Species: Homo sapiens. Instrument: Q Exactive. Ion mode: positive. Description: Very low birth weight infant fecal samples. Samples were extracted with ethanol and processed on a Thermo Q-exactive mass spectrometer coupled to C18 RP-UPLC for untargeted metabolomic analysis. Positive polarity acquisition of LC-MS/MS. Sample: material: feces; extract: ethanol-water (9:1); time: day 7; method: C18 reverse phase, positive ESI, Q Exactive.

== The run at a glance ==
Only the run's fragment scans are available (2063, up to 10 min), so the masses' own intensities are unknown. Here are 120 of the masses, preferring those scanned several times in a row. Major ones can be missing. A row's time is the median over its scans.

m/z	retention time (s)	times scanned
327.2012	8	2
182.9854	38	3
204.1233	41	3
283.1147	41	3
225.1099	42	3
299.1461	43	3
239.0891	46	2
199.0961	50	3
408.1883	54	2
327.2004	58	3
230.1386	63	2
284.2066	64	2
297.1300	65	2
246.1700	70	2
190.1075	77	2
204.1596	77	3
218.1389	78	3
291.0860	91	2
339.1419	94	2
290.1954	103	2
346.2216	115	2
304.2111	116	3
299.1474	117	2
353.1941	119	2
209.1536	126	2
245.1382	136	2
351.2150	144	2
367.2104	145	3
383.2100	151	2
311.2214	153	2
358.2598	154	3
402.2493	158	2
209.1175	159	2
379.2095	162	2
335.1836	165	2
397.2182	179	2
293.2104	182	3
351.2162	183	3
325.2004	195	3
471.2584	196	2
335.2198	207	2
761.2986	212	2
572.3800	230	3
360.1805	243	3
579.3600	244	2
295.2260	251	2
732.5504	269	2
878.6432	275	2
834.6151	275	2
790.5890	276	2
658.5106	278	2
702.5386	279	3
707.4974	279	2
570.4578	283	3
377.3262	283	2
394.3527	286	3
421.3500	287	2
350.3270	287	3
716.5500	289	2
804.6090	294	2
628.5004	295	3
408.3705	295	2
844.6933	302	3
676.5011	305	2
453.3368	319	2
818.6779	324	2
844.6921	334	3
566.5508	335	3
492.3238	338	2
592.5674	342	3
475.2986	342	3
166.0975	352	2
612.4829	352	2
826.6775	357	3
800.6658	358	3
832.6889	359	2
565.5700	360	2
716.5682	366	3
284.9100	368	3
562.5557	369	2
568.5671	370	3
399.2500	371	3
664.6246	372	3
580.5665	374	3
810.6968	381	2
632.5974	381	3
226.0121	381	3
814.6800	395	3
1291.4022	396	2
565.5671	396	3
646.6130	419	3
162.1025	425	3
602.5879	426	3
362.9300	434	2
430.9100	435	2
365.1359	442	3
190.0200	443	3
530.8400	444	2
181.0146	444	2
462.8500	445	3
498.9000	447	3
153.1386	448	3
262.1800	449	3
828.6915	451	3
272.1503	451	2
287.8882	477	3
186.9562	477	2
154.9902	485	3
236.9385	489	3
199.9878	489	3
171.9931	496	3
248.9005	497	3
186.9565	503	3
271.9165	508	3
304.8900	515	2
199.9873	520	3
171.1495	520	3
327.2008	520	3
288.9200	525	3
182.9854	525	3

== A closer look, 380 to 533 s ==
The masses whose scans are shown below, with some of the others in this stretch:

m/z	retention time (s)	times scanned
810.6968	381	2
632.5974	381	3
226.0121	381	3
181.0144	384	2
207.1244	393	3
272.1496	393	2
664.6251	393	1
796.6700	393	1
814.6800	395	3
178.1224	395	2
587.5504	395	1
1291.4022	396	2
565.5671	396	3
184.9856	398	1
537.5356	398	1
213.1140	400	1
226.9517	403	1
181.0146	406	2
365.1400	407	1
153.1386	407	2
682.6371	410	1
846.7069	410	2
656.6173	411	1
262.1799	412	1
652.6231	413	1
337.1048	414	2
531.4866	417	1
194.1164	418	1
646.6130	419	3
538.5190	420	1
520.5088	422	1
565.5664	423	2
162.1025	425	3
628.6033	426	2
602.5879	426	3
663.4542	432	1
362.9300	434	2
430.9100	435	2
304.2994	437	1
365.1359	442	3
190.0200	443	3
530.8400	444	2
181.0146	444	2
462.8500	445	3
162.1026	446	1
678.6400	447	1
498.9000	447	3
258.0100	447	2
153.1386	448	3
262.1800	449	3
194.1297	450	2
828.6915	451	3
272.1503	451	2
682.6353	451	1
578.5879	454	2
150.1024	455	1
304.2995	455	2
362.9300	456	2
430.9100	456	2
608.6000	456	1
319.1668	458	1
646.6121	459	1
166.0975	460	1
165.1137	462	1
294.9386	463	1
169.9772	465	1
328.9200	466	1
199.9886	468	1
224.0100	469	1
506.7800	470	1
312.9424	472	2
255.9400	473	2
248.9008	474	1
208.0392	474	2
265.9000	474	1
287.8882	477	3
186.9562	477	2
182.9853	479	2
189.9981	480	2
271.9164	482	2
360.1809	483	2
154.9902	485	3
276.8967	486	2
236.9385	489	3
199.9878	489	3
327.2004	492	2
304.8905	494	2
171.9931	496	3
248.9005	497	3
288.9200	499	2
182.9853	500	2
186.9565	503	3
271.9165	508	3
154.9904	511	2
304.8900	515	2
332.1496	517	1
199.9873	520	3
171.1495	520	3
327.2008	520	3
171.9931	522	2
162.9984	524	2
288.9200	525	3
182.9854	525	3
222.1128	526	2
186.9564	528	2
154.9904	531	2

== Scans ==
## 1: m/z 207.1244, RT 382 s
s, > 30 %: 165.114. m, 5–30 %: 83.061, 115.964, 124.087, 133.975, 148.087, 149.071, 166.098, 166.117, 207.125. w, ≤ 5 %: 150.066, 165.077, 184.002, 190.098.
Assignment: Composition C10H15N4O+; not identified further. Estimated probability 0.95.
Fragment ions: 83.061 C4H7N2+ loss of C6H8N2O; 124.087 C6H10N3+ loss of C4H5NO; 148.087 C8H10N3+ loss of C2H5NO; 149.071 C8H9N2O+ loss of C2H6N2; 165.114 C8H13N4+ loss of C2H2O; 166.098 C8H12N3O+ loss of C2H3N; 207.125 C10H15N4O+ (precursor)

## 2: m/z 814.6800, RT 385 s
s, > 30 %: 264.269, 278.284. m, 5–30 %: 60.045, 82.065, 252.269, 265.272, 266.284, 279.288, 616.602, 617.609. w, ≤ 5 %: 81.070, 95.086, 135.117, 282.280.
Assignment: By mass alone: 82.065 C5H8N+, 60.045 C2H6NO+.

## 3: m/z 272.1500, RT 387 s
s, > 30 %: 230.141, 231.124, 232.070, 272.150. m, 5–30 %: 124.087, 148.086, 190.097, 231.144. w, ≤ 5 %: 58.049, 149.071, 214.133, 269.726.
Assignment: Tentative composition C14H18N5O+. Another ion of the same compound would help confirm this. Estimated probability 0.57.
Fragment ions: 124.087 C6H10N3+ loss of C8H8N2O; 148.086 C8H10N3+ loss of C6H8N2O; 149.071 C8H9N2O+ loss of C6H9N3; 190.097 C10H12N3O+ loss of C4H6N2; 214.133 C13H16N3+ loss of CH2N2O; 230.141 C12H16N5+ loss of C2H2O; 231.124 C12H15N4O+ loss of C2H3N; 272.150 C14H18N5O+ (precursor)

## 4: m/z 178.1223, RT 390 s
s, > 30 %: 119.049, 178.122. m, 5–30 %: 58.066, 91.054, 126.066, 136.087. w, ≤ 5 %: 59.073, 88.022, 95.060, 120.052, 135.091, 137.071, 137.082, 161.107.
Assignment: Composition C11H16NO+; not identified further. Estimated probability 1.00.
Fragment ions: 58.066 C3H8N+ loss of C8H8O; 91.054 C7H7+ loss of C4H9NO; 119.049 C8H7O+ loss of C3H9N; 178.122 C11H16NO+ (precursor)
Chance of each structure for C11H16NO [M]+: (2-formylphenyl)methyl-trimethylazanium, C[N+](C)(C)Cc1ccccc1C=O (0.08); (3-formylphenyl)methyl-trimethylazanium, C[N+](C)(C)Cc1cccc(C=O)c1 (0.05); other (0.87)

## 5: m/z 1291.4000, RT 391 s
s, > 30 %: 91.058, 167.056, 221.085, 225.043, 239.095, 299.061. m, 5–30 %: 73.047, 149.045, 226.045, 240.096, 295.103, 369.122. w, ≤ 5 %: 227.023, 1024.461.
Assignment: Reads as siloxane background ion. Estimated probability 0.95.

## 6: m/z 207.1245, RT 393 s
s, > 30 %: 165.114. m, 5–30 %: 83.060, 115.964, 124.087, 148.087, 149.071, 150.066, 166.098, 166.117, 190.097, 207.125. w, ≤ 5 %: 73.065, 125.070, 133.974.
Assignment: C10H15N4O+; most likely C10H14N4O as [M+H]+. No structure assigned. Estimated probability 0.78.
Fragment ions: 83.060 C4H7N2+ loss of C6H8N2O; 124.087 C6H10N3+ loss of C4H5NO; 125.070 C6H9N2O+ loss of C4H6N2; 148.087 C8H10N3+ loss of C2H5NO; 149.071 C8H9N2O+ loss of C2H6N2; 150.066 C7H8N3O+ loss of C3H7N; 165.114 C8H13N4+ loss of C2H2O; 166.098 C8H12N3O+ loss of C2H3N; 190.097 C10H12N3O+ loss of NH3; 207.125 C10H15N4O+ (precursor)

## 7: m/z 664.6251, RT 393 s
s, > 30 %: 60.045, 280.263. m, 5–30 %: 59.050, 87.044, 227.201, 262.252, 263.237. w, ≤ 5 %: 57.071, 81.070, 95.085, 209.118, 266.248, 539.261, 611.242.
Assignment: Probably Cer 42:1;O4, C42H83NO5, as [M+H-H2O]+. Estimated probability 0.76.
Fragment ions: 57.071 C4H9+; 59.050 C3H7O+; 60.045 C2H6NO+; 87.044 C4H7O2+; 95.085 C7H11+; 227.201 C14H27O2+; 262.252 C18H32N+; 263.237 C18H31O+; 266.248 C17H32NO+; 280.263 C18H34NO+

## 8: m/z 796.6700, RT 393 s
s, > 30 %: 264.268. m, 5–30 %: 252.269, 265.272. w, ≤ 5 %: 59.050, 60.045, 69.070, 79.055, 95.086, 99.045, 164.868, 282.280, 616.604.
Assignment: [M+H]+ of HexCer 18:1;O2/23:1, C47H89NO8 (rule-based lipid annotation).
Fragment ions: 252.269 C17H34N+; 264.268 C18H34N+; 616.604 C41H78NO2+ loss of C6H12O6

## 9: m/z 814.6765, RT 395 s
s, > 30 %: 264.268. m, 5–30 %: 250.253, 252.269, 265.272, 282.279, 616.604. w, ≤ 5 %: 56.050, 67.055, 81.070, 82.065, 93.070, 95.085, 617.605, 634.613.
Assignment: [M+H]+ of HexCer 41:1;O3, C47H91NO9. Estimated probability 0.94.
Fragment ions: 250.253 C17H32N+; 252.269 C17H34N+; 264.268 C18H34N+; 282.279 C18H36NO+; 616.604 C41H78NO2+ loss of C6H14O7

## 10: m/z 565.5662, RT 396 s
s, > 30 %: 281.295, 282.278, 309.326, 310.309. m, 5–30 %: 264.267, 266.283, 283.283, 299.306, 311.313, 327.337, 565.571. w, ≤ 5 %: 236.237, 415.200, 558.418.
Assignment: Likely N-[2-(hexadecanoylamino)ethyl]octadecanamide, CCCCCCCCCCCCCCCCCC(=O)NCCNC(=O)CCCCCCCCCCCCCCC or a close isomer (C36H72N2O2, [M+H]+). Estimated probability 0.73. Class: Fatty Acyls.
Fragment ions: 264.267 C18H34N+; 281.295 C18H37N2+; 282.278 C18H36NO+; 299.306 C18H39N2O+; 309.326 C20H41N2+; 310.309 C20H40NO+; 327.337 C20H43N2O+; 565.571 C36H73N2O2+ (precursor)

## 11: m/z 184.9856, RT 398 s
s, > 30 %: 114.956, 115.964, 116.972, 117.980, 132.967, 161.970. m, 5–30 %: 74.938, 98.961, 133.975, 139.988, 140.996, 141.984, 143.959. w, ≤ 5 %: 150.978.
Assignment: Reads as inorganic or metal-containing ion. Estimated probability 0.80.

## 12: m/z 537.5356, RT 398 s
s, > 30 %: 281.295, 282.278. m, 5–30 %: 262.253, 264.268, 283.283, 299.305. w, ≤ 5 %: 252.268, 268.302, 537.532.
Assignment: Likely N-[2-(hexadecanoylamino)ethyl]hexadecanamide, CCCCCCCCCCCCCCCC(=O)NCCNC(=O)CCCCCCCCCCCCCCC or a close isomer (C34H68N2O2, [M+H]+). Estimated probability 0.70. Class: Fatty Acyls.
Fragment ions: 262.253 C18H32N+; 264.268 C18H34N+; 281.295 C18H37N2+; 282.278 C18H36NO+; 299.305 C18H39N2O+; 537.532 C34H69N2O2+ (precursor)

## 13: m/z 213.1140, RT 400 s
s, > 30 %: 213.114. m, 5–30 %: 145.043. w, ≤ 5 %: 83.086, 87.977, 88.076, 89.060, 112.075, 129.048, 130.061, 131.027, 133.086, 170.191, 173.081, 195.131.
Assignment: By mass alone: 89.060 C4H9O2+, 83.086 C6H11+. Commonly read as 89.060 (polyethylene glycol unit), though other structures fit.

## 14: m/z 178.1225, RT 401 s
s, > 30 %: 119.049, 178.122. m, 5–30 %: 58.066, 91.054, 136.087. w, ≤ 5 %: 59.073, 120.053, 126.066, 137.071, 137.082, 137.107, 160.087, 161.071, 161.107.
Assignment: Composition C11H16NO+; not identified further. Estimated probability 1.00.
Fragment ions: 58.066 C3H8N+ loss of C8H8O; 91.054 C7H7+ loss of C4H9NO; 119.049 C8H7O+ loss of C3H9N; 178.122 C11H16NO+ (precursor)
Chance of each structure for C11H16NO [M]+: (2-formylphenyl)methyl-trimethylazanium, C[N+](C)(C)Cc1ccccc1C=O (0.08); (3-formylphenyl)methyl-trimethylazanium, C[N+](C)(C)Cc1cccc(C=O)c1 (0.05); other (0.87)

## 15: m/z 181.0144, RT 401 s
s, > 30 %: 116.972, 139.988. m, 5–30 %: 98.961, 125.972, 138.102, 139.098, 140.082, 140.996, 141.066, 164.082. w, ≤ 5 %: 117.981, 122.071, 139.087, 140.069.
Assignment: Probably not a sample metabolite as such: nickel adduct ion, NiC6H9N3+. Estimated probability 0.54.

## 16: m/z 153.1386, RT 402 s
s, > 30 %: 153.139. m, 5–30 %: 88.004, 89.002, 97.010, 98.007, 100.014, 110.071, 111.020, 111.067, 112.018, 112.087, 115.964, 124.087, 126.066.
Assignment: Tentative composition C9H17N2+. This scan alone may not settle the call.

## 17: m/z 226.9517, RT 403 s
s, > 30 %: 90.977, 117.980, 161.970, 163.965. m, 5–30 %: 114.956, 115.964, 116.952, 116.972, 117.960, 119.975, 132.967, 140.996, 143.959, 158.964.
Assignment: Reads as salt cluster ion. Estimated probability 0.80.

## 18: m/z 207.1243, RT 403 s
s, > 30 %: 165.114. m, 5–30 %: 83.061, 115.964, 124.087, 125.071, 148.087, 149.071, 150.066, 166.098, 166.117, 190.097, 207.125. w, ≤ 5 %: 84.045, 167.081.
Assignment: C10H15N4O+; most likely C10H14N4O as [M+H]+. No structure assigned. Estimated probability 0.78.
Fragment ions: 83.061 C4H7N2+ loss of C6H8N2O; 124.087 C6H10N3+ loss of C4H5NO; 125.071 C6H9N2O+ loss of C4H6N2; 148.087 C8H10N3+ loss of C2H5NO; 149.071 C8H9N2O+ loss of C2H6N2; 150.066 C7H8N3O+ loss of C3H7N; 165.114 C8H13N4+ loss of C2H2O; 166.098 C8H12N3O+ loss of C2H3N; 190.097 C10H12N3O+ loss of NH3; 207.125 C10H15N4O+ (precursor)

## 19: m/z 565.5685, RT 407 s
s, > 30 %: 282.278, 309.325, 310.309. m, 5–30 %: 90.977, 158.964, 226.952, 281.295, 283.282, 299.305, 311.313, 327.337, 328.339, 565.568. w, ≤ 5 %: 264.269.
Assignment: Likely N-[2-(hexadecanoylamino)ethyl]octadecanamide, CCCCCCCCCCCCCCCCCC(=O)NCCNC(=O)CCCCCCCCCCCCCCC or a close isomer (C36H72N2O2, [M+H]+). Estimated probability 0.73. Class: Fatty Acyls.
Fragment ions: 264.269 C18H34N+; 281.295 C18H37N2+; 282.278 C18H36NO+; 299.305 C18H39N2O+; 309.325 C20H41N2+; 310.309 C20H40NO+; 327.337 C20H43N2O+; 565.568 C36H73N2O2+ (precursor)

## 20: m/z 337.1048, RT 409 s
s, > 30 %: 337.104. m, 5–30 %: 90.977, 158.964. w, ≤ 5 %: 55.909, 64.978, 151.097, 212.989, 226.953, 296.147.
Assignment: Composition C18H18NaO5+; not identified further. Another ion of the same compound would help confirm this.

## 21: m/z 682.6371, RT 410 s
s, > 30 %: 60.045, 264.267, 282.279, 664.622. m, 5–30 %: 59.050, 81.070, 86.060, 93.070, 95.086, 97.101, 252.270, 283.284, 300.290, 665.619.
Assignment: C42H84NO5+; most likely C42H83NO5 as [M+H]+. No structure assigned. Estimated probability 0.95. Class: Sphingolipids.
Fragment ions: 59.050 C3H7O+; 60.045 C2H6NO+; 81.070 C6H9+; 86.060 C4H8NO+; 93.070 C7H9+; 95.086 C7H11+; 97.101 C7H13+; 264.267 C18H34N+; 282.279 C18H36NO+; 300.290 C18H38NO2+; 664.622 C42H82NO4+ loss of H2O

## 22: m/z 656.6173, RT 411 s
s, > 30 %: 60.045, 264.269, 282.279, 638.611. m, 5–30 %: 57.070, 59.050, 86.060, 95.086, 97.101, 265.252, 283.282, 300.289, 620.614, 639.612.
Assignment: C40H82NO5+; most likely C40H81NO5 as [M+H]+. No structure assigned. Estimated probability 0.98. Class: Sphingolipids.
Fragment ions: 57.070 C4H9+; 59.050 C3H7O+; 60.045 C2H6NO+; 86.060 C4H8NO+; 95.086 C7H11+; 97.101 C7H13+; 264.269 C18H34N+; 265.252 C18H33O+; 282.279 C18H36NO+; 300.289 C18H38NO2+; 638.611 C40H80NO4+ loss of H2O

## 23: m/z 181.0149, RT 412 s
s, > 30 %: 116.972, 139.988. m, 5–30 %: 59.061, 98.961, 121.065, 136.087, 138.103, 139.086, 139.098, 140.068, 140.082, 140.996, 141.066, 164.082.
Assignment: Probably not a sample metabolite as such: nickel adduct ion, NiC6H9N3+. Estimated probability 0.54.

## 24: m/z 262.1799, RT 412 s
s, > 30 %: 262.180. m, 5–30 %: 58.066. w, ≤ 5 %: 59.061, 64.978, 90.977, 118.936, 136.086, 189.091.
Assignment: Tentative composition C16H24NO2+. Estimated probability 0.64.
Fragment ions: 58.066 C3H8N+; 189.091 C12H13O2+ loss of C4H11N; 262.180 C16H24NO2+ (precursor)
Chance of each structure for C16H23NO2 [M+H]+: (2,2,6,6-tetramethylpiperidin-4-yl) benzoate, CC1(C)CC(OC(=O)c2ccccc2)CC(C)(C)N1 (0.14); other (0.86)

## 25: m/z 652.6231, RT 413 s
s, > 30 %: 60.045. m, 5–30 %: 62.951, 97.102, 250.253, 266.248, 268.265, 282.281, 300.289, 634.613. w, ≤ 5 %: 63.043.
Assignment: C41H82NO4+; most likely C41H81NO4 as [M+H]+. No structure assigned. Estimated probability 0.95. Class: Sphingolipids.
Fragment ions: 60.045 C2H6NO+; 97.102 C7H13+; 250.253 C17H32N+; 266.248 C17H32NO+; 268.265 C17H34NO+; 282.281 C18H36NO+; 300.289 C18H38NO2+; 634.613 C41H80NO3+ loss of H2O

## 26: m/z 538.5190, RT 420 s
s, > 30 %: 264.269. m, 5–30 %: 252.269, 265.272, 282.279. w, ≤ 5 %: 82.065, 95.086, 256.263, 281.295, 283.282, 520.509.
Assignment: ceramide; Cer 18:1;O2/16:0; C34H67NO3; [M+H]+.
Fragment ions: 252.269 C17H34N+; 264.269 C18H34N+; 282.279 C18H36NO+; 520.509 C34H66NO2+ loss of H2O

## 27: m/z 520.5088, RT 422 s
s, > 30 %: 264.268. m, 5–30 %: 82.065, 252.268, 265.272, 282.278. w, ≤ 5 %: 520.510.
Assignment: Appears at about the same time as scan 26, and together they fit one molecule, C34H67NO3, as [M+H]+ there and [M+H-H2O]+ here. Level 3: Cer 18:1;O2/16:0 | C34H67NO3 | [M+H-H2O]+.
Fragment ions: 82.065 C5H8N+; 252.268 C17H34N+; 264.268 C18H34N+; 282.278 C18H36NO+; 520.510 C34H66NO2+ (precursor)

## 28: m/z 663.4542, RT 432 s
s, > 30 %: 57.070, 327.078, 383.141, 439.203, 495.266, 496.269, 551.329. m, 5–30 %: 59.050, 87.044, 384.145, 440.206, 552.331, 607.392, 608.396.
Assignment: C42H63O4P, seen as [M+H]+. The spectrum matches Tris(2,4-di-tert-butylphenyl)phosphate, CC(C)(C)c1ccc(OP(=O)(Oc2ccc(C(C)(C)C)cc2C(C)(C)C)Oc2ccc(C(C)(C)C)cc2C(C)(C)C)c(C(C)(C)C)c1 (MSI level 2). (Organic acids and derivatives > Organic phosphoric acids and derivatives).
Fragment ions: 327.078 C18H16O4P+; 383.141 C22H24O4P+; 439.203 C26H32O4P+; 495.266 C30H40O4P+ loss of C12H24; 551.329 C34H48O4P+ loss of C8H16; 607.392 C38H56O4P+ loss of C4H8

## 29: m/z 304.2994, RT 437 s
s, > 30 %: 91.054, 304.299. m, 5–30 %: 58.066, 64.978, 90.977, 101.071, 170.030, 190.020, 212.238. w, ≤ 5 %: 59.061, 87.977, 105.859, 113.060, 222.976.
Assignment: Benzododecinium, CCCCCCCCCCCC[N+](C)(C)Cc1ccccc1 or a close isomer (C21H38N, [M]+). Estimated probability 0.95. Class: Benzene and substituted derivatives.
Fragment ions: 58.066 C3H8N+; 91.054 C7H7+; 212.238 C14H30N+ loss of C7H8; 304.299 C21H38N+ (precursor)

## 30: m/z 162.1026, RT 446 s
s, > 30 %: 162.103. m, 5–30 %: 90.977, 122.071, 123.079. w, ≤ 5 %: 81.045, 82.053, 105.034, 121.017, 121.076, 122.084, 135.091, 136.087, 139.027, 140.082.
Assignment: Composition C9H12N3+; not identified further. Estimated probability 0.96.
Fragment ions: 81.045 C4H5N2+ loss of C5H7N; 121.076 C7H9N2+ loss of C2H3N; 122.071 C6H8N3+ loss of C3H4; 122.084 C7H10N2+•; 123.079 C6H9N3+•; 135.091 C8H11N2+ loss of HCN; 136.087 C7H10N3+ loss of C2H2; 162.103 C9H12N3+ (precursor)

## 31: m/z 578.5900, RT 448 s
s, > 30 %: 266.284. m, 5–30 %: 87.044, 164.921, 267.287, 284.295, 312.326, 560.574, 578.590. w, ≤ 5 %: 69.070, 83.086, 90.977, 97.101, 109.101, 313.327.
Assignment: Composition C38H76NO2+; not identified further. Estimated probability 1.00.
Fragment ions: 83.086 C6H11+; 87.044 C4H7O2+; 97.101 C7H13+; 109.101 C8H13+; 266.284 C18H36N+; 284.295 C18H38NO+; 312.326 C20H42NO+; 560.574 C38H74NO+ loss of H2O; 578.590 C38H76NO2+ (precursor)
Chance of each structure for C38H75NO2 [M+H]+: N-[(E,2S,3R)-3-hydroxyoctadec-4-en-2-yl]icosanamide, CCCCCCCCCCCCCC=CC(O)C(C)NC(=O)CCCCCCCCCCCCCCCCCCC (0.22); other (0.78)

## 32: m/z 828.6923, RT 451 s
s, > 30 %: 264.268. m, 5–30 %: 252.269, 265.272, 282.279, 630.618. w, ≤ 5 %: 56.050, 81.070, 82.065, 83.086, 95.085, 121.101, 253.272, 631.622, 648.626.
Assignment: [M+H]+ of HexCer 42:1;O3, C48H93NO9. Estimated probability 0.97.
Fragment ions: 252.269 C17H34N+; 264.268 C18H34N+; 282.279 C18H36NO+; 630.618 C42H80NO2+ loss of C6H14O7; 648.626 C42H82NO3+ loss of C6H12O6

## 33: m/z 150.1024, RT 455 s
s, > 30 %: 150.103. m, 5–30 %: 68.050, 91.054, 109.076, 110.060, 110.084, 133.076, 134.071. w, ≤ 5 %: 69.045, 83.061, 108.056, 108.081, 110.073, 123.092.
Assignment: Composition C8H12N3+; not identified further. Estimated probability 1.00.
Fragment ions: 68.050 C4H6N+ loss of C4H6N2; 69.045 C3H5N2+ loss of C5H7N; 83.061 C4H7N2+ loss of C4H5N; 91.054 C7H7+ loss of CH5N3; 108.056 C5H6N3+ loss of C3H6; 108.081 C7H10N+ loss of CH2N2; 109.076 C6H9N2+ loss of C2H3N; 123.092 C7H11N2+ loss of HCN; 133.076 C8H9N2+ loss of NH3; 134.071 C7H8N3+ loss of CH4; 150.103 C8H12N3+ (precursor)

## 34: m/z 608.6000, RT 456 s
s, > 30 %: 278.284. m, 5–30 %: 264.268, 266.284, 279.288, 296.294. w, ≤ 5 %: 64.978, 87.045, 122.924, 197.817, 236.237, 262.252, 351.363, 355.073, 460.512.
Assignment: C39H78NO3+; most likely C39H77NO3 as [M+H]+. No structure assigned. Estimated probability 0.93. Class: Sphingolipids.
Fragment ions: 236.237 C16H30N+; 264.268 C18H34N+; 266.284 C18H36N+; 278.284 C19H36N+; 296.294 C19H38NO+

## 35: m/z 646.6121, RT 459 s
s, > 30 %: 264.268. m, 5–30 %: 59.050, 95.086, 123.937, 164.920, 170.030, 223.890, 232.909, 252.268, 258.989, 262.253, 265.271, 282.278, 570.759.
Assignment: Cer 18:1;O2/24:2, C42H79NO3, [M+H]+; ceramide by its class-specific fragments. Double-bond positions are not determined.
Fragment ions: 59.050 C3H7O+; 95.086 C7H11+; 252.268 C17H34N+; 262.253 C18H32N+; 264.268 C18H34N+; 282.278 C18H36NO+

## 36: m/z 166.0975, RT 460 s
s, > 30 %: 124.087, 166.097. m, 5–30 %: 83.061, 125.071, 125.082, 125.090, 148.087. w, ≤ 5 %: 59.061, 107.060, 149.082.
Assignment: Composition C8H12N3O+; not identified further. Estimated probability 0.99.
Fragment ions: 59.061 C2H7N2+ loss of C6H5NO; 83.061 C4H7N2+ loss of C4H5NO; 124.087 C6H10N3+ loss of C2H2O; 125.071 C6H9N2O+ loss of C2H3N; 148.087 C8H10N3+ loss of H2O; 166.097 C8H12N3O+ (precursor)

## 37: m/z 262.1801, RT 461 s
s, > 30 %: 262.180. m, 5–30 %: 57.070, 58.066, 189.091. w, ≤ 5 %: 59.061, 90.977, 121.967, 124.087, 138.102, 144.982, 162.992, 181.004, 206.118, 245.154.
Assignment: Composition C16H24NO2+; not identified further. Estimated probability 1.00.
Fragment ions: 57.070 C4H9+; 58.066 C3H8N+; 189.091 C12H13O2+ loss of C4H11N; 206.118 C12H16NO2+ loss of C4H8; 245.154 C16H21O2+ loss of NH3; 262.180 C16H24NO2+ (precursor)

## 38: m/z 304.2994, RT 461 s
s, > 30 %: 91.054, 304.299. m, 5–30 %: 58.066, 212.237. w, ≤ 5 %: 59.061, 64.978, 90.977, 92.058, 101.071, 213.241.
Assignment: Benzododecinium, CCCCCCCCCCCC[N+](C)(C)Cc1ccccc1 or a close isomer (C21H38N, [M]+). Estimated probability 0.95. Class: Benzene and substituted derivatives.
Fragment ions: 58.066 C3H8N+; 91.054 C7H7+; 212.237 C14H30N+ loss of C7H8; 304.299 C21H38N+ (precursor)
Chance of each structure for C21H38N [M]+: Benzododecinium, CCCCCCCCCCCC[N+](C)(C)Cc1ccccc1 (0.48); other (0.52)

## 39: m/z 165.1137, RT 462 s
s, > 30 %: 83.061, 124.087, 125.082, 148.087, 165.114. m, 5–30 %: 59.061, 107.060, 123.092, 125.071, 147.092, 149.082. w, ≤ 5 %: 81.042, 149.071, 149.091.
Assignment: Composition C8H13N4+; not identified further. Estimated probability 1.00.
Fragment ions: 59.061 C2H7N2+ loss of C6H6N2; 83.061 C4H7N2+ loss of C4H6N2; 107.060 C6H7N2+ loss of C2H6N2; 123.092 C7H11N2+ loss of CH2N2; 124.087 C6H10N3+ loss of C2H3N; 125.082 C5H9N4+ loss of C3H4; 148.087 C8H10N3+ loss of NH3; 149.082 C7H9N4+ loss of CH4; 165.114 C8H13N4+ (precursor)

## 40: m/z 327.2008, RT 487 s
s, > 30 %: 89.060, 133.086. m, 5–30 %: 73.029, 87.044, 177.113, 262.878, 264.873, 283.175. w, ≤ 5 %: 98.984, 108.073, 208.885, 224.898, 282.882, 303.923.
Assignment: heptaethylene glycol, OCCOCCOCCOCCOCCOCCOCCO or a close isomer (C14H30O8, [M+H]+). Estimated probability 0.94. Class: Organooxygen compounds.
Fragment ions: 73.029 C3H5O2+; 87.044 C4H7O2+; 89.060 C4H9O2+; 133.086 C6H13O3+ loss of C8H18O5; 177.113 C8H17O4+ loss of C6H14O4; 283.175 C12H27O7+ loss of C2H4O
Chance of each structure for C14H30O8 [M+H]+: heptaethylene glycol, OCCOCCOCCOCCOCCOCCOCCO (0.49); other (0.51)

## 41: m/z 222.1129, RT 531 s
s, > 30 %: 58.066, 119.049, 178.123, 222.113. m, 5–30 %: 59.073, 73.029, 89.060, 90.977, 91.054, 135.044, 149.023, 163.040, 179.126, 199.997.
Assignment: Composition C12H16NO3+; not identified further. Estimated probability 1.00.
Fragment ions: 58.066 C3H8N+ loss of C9H8O3; 73.029 C3H5O2+ loss of C9H11NO; 91.054 C7H7+ loss of C5H9NO3; 119.049 C8H7O+ loss of C4H9NO2; 135.044 C8H7O2+ loss of C4H9NO; 149.023 C8H5O3+ loss of C4H11N; 163.040 C9H7O3+ loss of C3H9N; 178.123 C11H16NO+ loss of CO2; 222.113 C12H16NO3+ (precursor)
Chance of each structure for C12H16NO3 [M]+: C[N+](C)(C)CC(=O)c1ccc(C(=O)O)cc1 (in silico) (0.09); C[N+](C)(C)C(C(=O)O)C(=O)c1ccccc1 (in silico) (0.07); other (0.84)

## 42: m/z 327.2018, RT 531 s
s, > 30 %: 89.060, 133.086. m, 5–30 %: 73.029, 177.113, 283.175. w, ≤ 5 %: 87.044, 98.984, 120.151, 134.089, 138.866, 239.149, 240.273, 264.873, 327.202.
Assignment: Composition C14H31O8+; not identified further. Estimated probability 1.00. Class: Organooxygen compounds.
Fragment ions: 73.029 C3H5O2+; 87.044 C4H7O2+; 89.060 C4H9O2+; 133.086 C6H13O3+ loss of C8H18O5; 177.113 C8H17O4+ loss of C6H14O4; 283.175 C12H27O7+ loss of C2H4O; 327.202 C14H31O8+ (precursor)

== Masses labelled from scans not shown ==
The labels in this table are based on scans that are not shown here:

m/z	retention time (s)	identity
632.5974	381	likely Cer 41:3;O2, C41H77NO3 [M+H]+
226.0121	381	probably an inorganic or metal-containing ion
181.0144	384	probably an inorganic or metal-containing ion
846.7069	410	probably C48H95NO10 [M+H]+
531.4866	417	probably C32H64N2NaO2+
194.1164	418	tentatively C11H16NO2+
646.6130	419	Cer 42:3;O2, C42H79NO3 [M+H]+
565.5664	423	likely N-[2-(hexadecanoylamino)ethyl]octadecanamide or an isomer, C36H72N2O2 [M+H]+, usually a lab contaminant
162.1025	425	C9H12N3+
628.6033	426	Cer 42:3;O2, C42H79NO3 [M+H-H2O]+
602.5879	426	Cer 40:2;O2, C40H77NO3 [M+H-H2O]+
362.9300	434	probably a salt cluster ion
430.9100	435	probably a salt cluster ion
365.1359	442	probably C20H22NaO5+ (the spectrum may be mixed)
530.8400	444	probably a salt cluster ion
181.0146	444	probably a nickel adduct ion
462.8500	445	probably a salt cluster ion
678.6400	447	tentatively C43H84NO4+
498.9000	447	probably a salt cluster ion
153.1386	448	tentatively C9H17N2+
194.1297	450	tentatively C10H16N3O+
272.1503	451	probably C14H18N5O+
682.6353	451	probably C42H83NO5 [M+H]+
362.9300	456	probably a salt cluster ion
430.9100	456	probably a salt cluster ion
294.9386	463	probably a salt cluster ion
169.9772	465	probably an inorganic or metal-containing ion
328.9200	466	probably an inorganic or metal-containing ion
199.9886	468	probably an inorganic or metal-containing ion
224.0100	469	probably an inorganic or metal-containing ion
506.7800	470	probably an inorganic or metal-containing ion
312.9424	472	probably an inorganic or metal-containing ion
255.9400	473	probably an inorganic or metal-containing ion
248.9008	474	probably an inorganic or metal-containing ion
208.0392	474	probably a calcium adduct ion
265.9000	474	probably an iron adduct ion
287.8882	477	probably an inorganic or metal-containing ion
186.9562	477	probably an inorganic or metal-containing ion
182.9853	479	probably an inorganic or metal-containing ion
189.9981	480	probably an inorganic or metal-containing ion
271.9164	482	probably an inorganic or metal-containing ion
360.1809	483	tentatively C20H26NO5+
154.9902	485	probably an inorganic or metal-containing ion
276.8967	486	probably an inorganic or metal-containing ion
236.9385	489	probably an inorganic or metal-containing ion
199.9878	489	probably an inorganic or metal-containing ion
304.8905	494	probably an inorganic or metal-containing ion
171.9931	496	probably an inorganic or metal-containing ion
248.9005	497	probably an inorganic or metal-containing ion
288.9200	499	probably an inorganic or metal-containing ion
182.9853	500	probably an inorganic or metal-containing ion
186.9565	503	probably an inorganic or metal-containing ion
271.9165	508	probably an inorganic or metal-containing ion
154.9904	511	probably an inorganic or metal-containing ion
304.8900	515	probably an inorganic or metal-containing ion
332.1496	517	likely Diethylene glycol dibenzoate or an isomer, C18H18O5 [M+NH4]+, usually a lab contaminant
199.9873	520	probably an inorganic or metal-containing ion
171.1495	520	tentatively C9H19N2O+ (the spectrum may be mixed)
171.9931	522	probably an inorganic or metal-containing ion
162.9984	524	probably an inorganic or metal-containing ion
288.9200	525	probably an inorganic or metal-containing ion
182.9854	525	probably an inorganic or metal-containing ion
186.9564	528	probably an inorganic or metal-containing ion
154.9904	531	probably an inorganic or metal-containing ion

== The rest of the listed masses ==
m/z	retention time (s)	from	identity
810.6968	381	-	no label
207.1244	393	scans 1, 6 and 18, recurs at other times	probably C10H14N4O [M+H]+ (perhaps background, or a peak's tail)
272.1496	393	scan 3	tentatively C14H18N5O+
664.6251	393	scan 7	likely Cer 42:1;O4, C42H83NO5 [M+H-H2O]+
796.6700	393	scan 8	HexCer 18:1;O2/23:1, C47H89NO8 [M+H]+
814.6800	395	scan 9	HexCer 41:1;O3, C47H91NO9 [M+H]+
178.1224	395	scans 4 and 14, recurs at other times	C11H16NO+ (perhaps background, or a peak's tail)
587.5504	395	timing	probably [M+Na]+ of the molecule that gives 565.5671 (likely N-[2-(hexadecanoylamino)ethyl]octadecanamide or an isomer), usually a lab contaminant
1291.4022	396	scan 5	probably a siloxane background ion
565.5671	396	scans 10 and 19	likely N-[2-(hexadecanoylamino)ethyl]octadecanamide or an isomer, C36H72N2O2 [M+H]+, usually a lab contaminant
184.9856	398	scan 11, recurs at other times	probably an inorganic or metal-containing ion (perhaps background, or a peak's tail)
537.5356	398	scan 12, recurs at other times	likely N-[2-(hexadecanoylamino)ethyl]hexadecanamide or an isomer, C34H68N2O2 [M+H]+, usually a lab contaminant (perhaps background, or a peak's tail)
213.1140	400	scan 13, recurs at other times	no label (perhaps background, or a peak's tail)
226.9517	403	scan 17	probably a salt cluster ion
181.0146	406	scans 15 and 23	probably a nickel adduct ion
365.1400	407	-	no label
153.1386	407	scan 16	tentatively C9H17N2+
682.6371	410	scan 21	probably C42H83NO5 [M+H]+
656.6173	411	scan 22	probably C40H81NO5 [M+H]+
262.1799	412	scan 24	tentatively C16H24NO2+
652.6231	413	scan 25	probably C41H81NO4 [M+H]+
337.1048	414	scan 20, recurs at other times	probably C18H18NaO5+ (perhaps background, or a peak's tail)
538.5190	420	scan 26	Cer 18:1;O2/16:0, C34H67NO3 [M+H]+
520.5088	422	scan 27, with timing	probably [M+H-H2O]+ of the molecule that gives 538.5190 (Cer 18:1;O2/16:0)
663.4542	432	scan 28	putatively Tris(2,4-di-tert-butylphenyl)phosphate, C42H63O4P [M+H]+, usually a lab contaminant
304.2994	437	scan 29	Benzododecinium or an isomer, C21H38N [M]+, usually a lab contaminant
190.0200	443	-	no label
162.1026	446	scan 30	C9H12N3+
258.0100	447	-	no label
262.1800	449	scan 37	C16H24NO2+
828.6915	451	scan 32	HexCer 42:1;O3, C48H93NO9 [M+H]+
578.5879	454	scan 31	C38H76NO2+
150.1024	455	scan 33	C8H12N3+
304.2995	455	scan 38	Benzododecinium or an isomer, C21H38N [M]+, usually a lab contaminant
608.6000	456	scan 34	probably C39H77NO3 [M+H]+
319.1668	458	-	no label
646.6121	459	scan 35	Cer 18:1;O2/24:2, C42H79NO3 [M+H]+
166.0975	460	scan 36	C8H12N3O+
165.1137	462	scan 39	C8H13N4+
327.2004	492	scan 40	heptaethylene glycol or an isomer, C14H30O8 [M+H]+, usually a lab contaminant
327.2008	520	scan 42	C14H31O8+
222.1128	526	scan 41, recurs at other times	C12H16NO3+ (perhaps background, or a peak's tail)

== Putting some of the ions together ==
- At 396 s, 2 masses probably come from one molecule, likely N-[2-(hexadecanoylamino)ethyl]octadecanamide or an isomer (C36H72N2O2), usually a lab contaminant: 565.5671 [M+H]+ and 587.5504 [M+Na]+.
- At 420 s, 2 masses probably come from one molecule, Cer 18:1;O2/16:0 (C34H67NO3): 538.5190 [M+H]+ and 520.5088 [M+H-H2O]+.